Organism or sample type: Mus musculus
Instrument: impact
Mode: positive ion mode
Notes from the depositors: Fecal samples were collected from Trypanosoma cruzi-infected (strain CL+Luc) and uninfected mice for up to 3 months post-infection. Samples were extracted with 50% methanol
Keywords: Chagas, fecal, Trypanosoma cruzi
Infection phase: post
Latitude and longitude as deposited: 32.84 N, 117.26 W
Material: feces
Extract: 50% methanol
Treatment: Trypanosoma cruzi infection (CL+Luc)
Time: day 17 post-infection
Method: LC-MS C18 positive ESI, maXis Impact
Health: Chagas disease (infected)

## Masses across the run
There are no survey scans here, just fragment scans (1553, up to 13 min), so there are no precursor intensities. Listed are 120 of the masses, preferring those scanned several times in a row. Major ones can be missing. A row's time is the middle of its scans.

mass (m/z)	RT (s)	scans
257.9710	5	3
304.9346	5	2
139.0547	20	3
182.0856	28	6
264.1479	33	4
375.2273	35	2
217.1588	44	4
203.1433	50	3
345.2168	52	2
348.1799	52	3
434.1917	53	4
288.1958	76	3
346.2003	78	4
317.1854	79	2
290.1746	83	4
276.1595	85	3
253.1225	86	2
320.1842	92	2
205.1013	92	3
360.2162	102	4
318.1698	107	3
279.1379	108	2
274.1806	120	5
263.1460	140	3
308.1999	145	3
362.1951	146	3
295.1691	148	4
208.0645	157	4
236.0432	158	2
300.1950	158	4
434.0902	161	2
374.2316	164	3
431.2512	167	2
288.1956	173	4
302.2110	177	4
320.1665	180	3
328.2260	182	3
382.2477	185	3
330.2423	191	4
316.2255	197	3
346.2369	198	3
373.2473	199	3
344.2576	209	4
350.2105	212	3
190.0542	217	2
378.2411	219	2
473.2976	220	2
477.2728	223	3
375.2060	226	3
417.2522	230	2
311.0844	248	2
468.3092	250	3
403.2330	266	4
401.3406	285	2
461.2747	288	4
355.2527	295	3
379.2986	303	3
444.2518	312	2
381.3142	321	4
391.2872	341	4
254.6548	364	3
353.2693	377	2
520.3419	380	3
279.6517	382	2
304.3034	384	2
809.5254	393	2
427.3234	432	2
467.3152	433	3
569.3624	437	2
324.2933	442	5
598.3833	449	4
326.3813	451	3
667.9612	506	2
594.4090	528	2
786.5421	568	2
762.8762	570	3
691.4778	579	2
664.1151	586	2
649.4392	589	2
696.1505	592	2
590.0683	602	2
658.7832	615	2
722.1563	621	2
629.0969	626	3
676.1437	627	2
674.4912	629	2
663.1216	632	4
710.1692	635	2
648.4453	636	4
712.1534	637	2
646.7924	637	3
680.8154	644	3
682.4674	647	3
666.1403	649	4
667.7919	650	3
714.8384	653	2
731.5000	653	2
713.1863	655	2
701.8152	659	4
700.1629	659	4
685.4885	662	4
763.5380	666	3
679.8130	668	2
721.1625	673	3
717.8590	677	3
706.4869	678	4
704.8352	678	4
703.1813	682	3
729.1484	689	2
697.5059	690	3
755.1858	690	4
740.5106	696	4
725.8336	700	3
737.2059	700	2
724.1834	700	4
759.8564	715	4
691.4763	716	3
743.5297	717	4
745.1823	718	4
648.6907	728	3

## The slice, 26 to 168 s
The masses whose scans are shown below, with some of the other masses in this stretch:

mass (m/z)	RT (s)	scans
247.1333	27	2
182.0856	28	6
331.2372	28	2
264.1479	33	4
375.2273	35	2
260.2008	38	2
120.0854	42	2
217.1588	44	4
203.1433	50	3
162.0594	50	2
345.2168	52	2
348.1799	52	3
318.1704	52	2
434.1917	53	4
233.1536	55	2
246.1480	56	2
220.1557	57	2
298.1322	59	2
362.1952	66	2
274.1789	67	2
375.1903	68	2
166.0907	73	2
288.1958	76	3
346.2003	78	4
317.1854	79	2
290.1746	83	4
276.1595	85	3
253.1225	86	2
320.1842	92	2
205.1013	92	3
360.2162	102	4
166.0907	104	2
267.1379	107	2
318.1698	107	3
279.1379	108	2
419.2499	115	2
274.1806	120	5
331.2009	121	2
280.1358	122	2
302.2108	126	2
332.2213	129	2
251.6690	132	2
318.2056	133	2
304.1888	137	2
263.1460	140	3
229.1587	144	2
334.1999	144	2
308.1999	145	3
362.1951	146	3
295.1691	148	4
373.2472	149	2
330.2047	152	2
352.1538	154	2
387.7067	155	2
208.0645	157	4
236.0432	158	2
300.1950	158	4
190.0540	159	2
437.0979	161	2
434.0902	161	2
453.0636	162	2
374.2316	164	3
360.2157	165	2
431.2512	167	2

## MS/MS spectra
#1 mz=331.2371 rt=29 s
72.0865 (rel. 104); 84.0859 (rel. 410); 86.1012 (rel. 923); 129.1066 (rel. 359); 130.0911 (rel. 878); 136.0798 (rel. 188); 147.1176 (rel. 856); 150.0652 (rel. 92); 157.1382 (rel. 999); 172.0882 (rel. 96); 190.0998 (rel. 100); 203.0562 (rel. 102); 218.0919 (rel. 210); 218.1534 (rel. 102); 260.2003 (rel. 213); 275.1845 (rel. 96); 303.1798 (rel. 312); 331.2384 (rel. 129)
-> Likely formula C15H30N4O4 ([M+H]+, ion C15H31N4O4+). Some main peaks are unassigned, so the spectrum may be mixed.

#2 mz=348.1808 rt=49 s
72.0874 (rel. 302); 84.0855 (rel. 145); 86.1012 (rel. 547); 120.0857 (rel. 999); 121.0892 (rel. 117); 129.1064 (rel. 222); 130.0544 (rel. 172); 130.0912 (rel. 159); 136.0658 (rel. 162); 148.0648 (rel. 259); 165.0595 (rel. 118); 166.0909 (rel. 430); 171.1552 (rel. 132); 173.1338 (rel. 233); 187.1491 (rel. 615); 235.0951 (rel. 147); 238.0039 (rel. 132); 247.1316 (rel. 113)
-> No formula scored well. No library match.

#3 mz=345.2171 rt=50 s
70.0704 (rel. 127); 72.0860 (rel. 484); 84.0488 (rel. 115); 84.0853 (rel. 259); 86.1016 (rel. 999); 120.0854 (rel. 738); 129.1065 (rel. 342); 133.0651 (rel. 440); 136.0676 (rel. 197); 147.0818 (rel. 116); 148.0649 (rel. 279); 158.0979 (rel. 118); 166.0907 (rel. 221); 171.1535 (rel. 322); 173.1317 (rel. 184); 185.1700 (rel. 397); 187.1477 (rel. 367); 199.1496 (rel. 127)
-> No formula scored well. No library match.

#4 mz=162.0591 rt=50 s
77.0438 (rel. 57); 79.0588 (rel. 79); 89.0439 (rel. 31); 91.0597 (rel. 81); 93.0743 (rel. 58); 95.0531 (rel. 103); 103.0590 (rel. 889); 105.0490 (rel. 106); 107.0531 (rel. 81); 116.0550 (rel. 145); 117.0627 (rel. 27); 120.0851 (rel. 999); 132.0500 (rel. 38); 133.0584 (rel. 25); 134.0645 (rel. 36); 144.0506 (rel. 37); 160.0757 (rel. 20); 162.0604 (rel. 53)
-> Best ion formula, uncertain: C6H12NO2S+. This scan alone may not settle the call.

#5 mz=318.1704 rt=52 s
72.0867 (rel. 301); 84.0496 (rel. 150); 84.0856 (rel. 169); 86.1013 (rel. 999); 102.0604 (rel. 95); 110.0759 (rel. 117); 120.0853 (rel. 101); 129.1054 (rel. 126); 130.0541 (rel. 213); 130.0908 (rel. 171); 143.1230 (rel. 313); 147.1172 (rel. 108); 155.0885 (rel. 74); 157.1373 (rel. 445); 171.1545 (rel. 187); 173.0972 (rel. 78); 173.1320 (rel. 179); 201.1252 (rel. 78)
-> Best ion formula, uncertain: C13H24N3O6+. This scan alone may not settle the call. Some main peaks are unassigned, so the spectrum may be mixed.

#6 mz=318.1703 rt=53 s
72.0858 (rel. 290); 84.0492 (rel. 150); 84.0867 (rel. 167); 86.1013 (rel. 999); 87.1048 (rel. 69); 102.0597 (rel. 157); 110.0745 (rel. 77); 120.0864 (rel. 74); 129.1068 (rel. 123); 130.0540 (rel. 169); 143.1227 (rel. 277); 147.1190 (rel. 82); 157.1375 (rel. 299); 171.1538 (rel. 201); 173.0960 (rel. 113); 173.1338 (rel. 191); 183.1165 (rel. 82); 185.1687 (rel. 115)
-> Ion formula C13H24N3O6+; adduct and structure open. This scan alone may not settle the call. Some main peaks are unassigned, so the spectrum may be mixed.

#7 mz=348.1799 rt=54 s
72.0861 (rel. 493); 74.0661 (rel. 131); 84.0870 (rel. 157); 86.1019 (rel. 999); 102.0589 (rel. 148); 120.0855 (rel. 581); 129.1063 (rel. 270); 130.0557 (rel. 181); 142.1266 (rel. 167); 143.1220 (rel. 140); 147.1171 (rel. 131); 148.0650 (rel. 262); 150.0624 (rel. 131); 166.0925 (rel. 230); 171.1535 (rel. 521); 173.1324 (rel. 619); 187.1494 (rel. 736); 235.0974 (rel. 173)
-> Best ion formula, uncertain: C14H26N3O7+. This scan alone may not settle the call. Some main peaks are unassigned, so the spectrum may be mixed.

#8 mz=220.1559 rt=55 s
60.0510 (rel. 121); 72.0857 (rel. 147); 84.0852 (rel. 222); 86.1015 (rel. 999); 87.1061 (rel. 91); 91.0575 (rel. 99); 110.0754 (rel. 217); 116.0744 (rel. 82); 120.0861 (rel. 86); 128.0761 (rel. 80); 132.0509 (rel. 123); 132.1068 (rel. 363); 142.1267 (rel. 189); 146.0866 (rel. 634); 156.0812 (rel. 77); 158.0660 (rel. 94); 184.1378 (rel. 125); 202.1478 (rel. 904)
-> Ion formula C10H22NO4+; adduct and structure open. Some main peaks are unassigned, so the spectrum may be mixed.

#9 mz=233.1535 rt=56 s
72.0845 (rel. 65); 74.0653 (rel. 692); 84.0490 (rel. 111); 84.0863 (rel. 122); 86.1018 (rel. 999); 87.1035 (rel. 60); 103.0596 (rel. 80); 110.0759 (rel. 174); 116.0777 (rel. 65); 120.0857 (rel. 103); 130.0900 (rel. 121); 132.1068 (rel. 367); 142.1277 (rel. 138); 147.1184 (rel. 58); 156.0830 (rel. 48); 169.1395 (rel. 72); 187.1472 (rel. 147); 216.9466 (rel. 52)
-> Precursor loses CH2O2 to 187.1472. No formula scored well. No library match.

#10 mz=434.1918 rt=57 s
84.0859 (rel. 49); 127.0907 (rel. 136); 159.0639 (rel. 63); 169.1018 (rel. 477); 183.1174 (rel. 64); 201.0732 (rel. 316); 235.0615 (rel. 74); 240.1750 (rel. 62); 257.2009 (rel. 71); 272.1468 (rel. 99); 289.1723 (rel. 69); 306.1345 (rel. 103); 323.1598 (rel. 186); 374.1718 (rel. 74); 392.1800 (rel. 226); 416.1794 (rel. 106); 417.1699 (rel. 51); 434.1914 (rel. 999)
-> Likely formula C17H31N5O4S2 ([M+H]+, ion C17H32N5O4S2+). This scan alone may not settle the call. Estimated probability 0.79.
Peak assignments:
169.1018 = C13H13+
183.1174 = C14H15+
201.0732 = C13H13S+
289.1723 = C12H25N4O2S+
306.1345 = C12H24N3O2S2+
323.1598 = C12H27N4O2S2+
374.1718 = C15H28N5O2S2+ (C2H4O2 lost)
392.1800 = C15H30N5O3S2+ (C2H2O lost)
416.1794 = C17H30N5O3S2+ (H2O lost)
434.1914 = C17H32N5O4S2+ (precursor)

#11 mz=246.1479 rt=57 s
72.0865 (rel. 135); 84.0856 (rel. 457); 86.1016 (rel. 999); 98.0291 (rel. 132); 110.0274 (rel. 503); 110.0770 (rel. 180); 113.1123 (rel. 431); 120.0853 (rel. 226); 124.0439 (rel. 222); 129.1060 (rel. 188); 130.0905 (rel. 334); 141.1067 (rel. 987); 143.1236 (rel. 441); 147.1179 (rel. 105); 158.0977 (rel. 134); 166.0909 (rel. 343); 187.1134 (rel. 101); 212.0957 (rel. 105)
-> No formula scored well. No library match.

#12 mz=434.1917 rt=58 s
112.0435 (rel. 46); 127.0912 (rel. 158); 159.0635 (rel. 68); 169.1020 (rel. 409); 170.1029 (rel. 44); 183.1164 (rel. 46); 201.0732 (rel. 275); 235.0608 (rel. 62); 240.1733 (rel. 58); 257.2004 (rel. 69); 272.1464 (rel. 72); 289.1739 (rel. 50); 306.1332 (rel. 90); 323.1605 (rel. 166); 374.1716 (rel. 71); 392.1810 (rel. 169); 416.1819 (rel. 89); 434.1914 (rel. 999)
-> Likely formula C17H31N5O4S2 ([M+H]+, ion C17H32N5O4S2+). This scan alone may not settle the call. Estimated probability 0.80.
Peak assignments:
169.1020 = C13H13+
183.1164 = C14H15+
201.0732 = C13H13S+
240.1733 = C12H22N3O2+
306.1332 = C12H24N3O2S2+
323.1605 = C12H27N4O2S2+
374.1716 = C15H28N5O2S2+ (C2H4O2 lost)
392.1810 = C15H30N5O3S2+ (C2H2O lost)
416.1819 = C17H30N5O3S2+ (H2O lost)
434.1914 = C17H32N5O4S2+ (precursor)

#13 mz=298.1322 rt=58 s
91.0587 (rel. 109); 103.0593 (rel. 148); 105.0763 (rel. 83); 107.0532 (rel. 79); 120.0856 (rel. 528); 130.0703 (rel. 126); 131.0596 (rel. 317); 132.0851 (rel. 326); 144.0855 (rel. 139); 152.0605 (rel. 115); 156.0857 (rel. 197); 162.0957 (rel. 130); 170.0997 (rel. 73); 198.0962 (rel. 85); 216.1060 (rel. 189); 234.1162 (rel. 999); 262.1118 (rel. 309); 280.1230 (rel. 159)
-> Best ion formula, uncertain: C14H20NO6+. This scan alone may not settle the call.

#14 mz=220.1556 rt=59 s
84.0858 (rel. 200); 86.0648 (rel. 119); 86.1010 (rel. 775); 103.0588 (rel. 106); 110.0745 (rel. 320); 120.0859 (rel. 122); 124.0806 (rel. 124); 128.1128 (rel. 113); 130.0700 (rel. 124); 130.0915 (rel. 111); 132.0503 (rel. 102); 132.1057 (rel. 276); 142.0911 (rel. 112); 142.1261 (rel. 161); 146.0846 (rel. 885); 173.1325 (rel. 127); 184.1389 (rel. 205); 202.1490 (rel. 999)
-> Ion formula C10H22NO4+; adduct and structure open. Some main peaks are unassigned, so the spectrum may be mixed.

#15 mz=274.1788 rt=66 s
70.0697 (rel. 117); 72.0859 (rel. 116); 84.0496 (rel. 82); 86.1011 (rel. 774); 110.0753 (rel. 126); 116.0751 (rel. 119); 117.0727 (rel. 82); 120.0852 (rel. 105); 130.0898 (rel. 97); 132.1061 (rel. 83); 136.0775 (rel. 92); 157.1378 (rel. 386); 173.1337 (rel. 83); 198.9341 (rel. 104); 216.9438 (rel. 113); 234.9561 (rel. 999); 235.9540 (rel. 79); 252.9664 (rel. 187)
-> No formula scored well. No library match.

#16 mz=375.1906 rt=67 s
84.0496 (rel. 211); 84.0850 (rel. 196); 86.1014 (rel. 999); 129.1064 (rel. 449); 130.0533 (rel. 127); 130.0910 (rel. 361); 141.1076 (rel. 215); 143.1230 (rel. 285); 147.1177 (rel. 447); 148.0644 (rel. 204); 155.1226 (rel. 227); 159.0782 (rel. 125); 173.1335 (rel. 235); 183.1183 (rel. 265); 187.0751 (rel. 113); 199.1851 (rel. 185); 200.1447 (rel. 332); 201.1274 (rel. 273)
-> No formula scored well. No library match.

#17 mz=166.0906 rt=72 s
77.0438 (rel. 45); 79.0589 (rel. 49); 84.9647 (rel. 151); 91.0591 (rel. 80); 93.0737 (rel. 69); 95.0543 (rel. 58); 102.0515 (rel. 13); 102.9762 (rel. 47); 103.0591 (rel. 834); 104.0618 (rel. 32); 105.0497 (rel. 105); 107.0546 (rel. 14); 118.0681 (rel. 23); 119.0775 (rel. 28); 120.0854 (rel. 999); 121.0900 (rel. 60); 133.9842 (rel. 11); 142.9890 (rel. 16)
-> Precursor loses CH2O2 to 120.0854. Ranked ion formulas (unconfirmed): C6H16NO2S+, score 0.68. If right, neutral C6H15NO2S, [M+H]+. Under C6H16NO2S+: fragment formulas: 120.0854 C5H14NS+, 103.0591 C5H11S+, 91.0591 C4H11S+, 77.0438 C3H9S+. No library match.

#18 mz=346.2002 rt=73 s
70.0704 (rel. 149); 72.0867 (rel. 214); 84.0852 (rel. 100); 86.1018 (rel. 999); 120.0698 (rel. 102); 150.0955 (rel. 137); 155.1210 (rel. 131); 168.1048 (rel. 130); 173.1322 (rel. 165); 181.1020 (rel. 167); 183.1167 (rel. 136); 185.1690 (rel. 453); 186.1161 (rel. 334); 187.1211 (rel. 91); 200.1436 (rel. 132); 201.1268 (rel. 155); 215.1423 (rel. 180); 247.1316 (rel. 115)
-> Best ion formula, uncertain: C15H28N3O6+. This scan alone may not settle the call. Some main peaks are unassigned, so the spectrum may be mixed.

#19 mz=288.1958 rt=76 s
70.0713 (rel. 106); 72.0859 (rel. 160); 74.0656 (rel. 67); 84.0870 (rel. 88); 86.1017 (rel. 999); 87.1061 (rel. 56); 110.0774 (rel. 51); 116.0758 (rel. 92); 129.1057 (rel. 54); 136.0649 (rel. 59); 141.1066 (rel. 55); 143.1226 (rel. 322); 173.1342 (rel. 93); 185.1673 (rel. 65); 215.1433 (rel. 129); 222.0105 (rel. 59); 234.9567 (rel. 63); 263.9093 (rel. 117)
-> Best ion formula, uncertain: C13H26N3O4+. This scan alone may not settle the call. Some main peaks are unassigned, so the spectrum may be mixed.

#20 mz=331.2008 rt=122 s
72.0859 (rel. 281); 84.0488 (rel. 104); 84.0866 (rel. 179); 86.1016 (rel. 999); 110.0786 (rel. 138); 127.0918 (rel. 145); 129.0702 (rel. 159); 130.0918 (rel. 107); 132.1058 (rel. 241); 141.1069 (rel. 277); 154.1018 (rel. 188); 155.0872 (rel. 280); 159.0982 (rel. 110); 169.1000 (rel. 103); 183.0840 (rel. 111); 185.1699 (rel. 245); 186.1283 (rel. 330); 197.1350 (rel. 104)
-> No formula scored well. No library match.

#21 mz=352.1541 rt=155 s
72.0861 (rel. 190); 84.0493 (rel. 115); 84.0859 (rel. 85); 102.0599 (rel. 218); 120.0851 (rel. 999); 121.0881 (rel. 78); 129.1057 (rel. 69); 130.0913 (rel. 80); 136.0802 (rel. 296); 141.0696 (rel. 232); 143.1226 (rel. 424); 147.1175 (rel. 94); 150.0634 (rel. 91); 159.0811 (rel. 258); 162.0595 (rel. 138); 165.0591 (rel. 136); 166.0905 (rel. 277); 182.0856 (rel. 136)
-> Likely formula C16H21N3O6 ([M+H]+, ion C16H22N3O6+). Some main peaks are unassigned, so the spectrum may be mixed.

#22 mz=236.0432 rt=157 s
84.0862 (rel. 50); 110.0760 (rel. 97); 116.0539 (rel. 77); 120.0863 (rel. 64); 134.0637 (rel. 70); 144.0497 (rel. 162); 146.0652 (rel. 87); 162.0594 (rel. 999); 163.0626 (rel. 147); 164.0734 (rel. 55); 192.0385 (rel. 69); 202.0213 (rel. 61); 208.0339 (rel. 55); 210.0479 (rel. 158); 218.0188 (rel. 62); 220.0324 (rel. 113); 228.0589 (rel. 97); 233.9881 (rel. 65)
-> Ranked ion formulas (unconfirmed): C8H14NO3S2+, score 0.12. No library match.

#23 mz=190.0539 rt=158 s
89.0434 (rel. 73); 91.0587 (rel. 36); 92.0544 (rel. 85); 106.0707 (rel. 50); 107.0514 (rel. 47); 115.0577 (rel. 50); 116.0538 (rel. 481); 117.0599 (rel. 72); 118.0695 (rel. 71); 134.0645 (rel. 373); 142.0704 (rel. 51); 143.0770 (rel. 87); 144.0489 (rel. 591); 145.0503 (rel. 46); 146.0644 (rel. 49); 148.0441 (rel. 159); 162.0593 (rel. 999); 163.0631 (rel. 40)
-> Likely metal adduct ion. Estimated probability 0.68.

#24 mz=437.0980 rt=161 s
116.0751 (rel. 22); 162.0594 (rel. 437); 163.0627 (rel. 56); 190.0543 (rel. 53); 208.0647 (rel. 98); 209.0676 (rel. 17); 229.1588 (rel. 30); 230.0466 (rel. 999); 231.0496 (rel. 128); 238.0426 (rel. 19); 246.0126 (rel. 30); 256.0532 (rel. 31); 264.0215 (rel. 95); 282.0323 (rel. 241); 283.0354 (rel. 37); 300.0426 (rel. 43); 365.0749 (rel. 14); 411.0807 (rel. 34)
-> Best ion formula, uncertain: C20H18N2NaO8+. Estimated probability 0.87.
Peak assignments:
230.0466 = C12H8NO4+

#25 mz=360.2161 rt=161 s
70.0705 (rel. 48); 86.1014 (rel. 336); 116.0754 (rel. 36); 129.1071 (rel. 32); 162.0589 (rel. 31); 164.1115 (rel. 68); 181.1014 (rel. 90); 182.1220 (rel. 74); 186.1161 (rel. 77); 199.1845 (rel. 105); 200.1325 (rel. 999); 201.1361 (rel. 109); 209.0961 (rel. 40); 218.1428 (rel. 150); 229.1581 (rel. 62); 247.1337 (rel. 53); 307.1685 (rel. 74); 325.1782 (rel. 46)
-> Best ion formula, uncertain: C16H30N3O6+. Estimated probability 0.66.
Peak assignments:
181.1014 = C14H13+
247.1337 = C15H19O3+
307.1685 = C16H23N2O4+ (2 H2O + NH3 lost)
325.1782 = C16H25N2O5+ (H2O + NH3 lost)

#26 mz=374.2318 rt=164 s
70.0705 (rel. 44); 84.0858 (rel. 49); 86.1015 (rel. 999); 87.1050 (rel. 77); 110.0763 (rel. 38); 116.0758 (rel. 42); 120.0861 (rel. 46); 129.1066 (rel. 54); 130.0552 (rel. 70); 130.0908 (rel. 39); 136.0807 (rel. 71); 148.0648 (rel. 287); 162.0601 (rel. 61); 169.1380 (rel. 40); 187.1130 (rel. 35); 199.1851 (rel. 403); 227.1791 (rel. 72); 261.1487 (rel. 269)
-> Best ion formula, uncertain: C17H32N3O6+. This scan alone may not settle the call. Some main peaks are unassigned, so the spectrum may be mixed.

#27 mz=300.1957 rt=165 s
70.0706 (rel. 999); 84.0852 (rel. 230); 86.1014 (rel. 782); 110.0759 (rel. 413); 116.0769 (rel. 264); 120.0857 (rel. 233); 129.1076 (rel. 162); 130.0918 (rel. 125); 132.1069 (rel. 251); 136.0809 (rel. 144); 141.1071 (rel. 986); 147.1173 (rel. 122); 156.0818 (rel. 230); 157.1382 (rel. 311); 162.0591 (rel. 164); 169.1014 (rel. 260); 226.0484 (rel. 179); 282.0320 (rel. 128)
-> Best ion formula, uncertain: C14H26N3O4+. This scan alone may not settle the call. Some main peaks are unassigned, so the spectrum may be mixed.

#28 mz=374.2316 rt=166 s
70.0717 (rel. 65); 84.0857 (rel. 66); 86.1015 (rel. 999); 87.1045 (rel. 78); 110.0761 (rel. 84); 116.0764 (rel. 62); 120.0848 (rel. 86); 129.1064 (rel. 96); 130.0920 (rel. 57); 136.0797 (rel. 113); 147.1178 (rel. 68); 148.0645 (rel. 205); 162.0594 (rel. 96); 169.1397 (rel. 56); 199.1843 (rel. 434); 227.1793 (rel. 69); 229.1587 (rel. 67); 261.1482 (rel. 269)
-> Best ion formula, uncertain: C17H32N3O6+. Some main peaks are unassigned, so the spectrum may be mixed.

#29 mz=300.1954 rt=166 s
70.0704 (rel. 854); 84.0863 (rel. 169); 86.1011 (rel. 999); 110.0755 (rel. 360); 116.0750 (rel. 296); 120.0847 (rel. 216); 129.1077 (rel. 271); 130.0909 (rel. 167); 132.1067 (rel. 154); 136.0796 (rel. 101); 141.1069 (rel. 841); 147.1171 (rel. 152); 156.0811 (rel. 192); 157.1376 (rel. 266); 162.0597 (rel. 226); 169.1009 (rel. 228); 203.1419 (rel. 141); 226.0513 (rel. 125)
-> Best ion formula, uncertain: C14H26N3O4+. This scan alone may not settle the call. Some main peaks are unassigned, so the spectrum may be mixed.

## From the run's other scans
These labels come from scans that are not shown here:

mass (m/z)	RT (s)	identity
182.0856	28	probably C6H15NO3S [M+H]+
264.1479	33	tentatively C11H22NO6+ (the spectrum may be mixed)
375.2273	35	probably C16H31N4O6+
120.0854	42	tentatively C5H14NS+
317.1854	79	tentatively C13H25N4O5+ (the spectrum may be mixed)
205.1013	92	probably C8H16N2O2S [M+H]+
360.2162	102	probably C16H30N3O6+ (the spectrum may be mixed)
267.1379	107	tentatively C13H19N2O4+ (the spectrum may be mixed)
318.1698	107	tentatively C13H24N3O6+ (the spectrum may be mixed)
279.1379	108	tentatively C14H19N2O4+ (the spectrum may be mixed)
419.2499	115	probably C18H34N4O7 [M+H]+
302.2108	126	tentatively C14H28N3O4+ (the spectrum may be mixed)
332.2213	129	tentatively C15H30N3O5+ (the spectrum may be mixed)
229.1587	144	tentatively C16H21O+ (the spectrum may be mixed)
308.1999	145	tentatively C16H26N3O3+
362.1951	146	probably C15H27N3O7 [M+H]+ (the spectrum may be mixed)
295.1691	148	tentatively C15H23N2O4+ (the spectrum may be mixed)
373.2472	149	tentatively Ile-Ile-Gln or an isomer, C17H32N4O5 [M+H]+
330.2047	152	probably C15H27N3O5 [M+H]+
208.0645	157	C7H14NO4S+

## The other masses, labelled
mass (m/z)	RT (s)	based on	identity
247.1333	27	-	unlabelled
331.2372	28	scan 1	probably C15H30N4O4 [M+H]+ (the spectrum may be mixed)
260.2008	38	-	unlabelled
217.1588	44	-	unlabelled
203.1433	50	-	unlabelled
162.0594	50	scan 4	tentatively C6H12NO2S+
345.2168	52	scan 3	unlabelled
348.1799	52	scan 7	tentatively C14H26N3O7+ (the spectrum may be mixed)
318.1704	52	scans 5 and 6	tentatively C13H24N3O6+ (the spectrum may be mixed)
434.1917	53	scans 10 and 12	probably C17H31N5O4S2 [M+H]+
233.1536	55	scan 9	unlabelled
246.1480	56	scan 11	unlabelled
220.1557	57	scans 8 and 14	probably C10H22NO4+ (the spectrum may be mixed)
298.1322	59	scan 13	tentatively C14H20NO6+
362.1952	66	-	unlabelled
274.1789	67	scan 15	unlabelled
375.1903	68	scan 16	unlabelled
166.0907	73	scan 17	unlabelled
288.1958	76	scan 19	tentatively C13H26N3O4+ (the spectrum may be mixed)
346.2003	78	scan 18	tentatively C15H28N3O6+ (the spectrum may be mixed)
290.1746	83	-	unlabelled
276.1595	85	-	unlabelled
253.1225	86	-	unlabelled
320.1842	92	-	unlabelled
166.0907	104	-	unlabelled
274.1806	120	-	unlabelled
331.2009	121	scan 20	unlabelled
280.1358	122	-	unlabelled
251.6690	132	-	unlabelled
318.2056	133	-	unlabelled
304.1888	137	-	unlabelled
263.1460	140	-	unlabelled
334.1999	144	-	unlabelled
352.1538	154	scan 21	probably C16H21N3O6 [M+H]+ (the spectrum may be mixed)
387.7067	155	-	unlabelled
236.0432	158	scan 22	unlabelled
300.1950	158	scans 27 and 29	tentatively C14H26N3O4+ (the spectrum may be mixed)
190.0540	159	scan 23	probably a metal adduct ion
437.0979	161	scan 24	tentatively C20H18N2NaO8+
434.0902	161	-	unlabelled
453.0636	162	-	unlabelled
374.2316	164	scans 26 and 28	tentatively C17H32N3O6+ (the spectrum may be mixed)
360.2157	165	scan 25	tentatively C16H30N3O6+
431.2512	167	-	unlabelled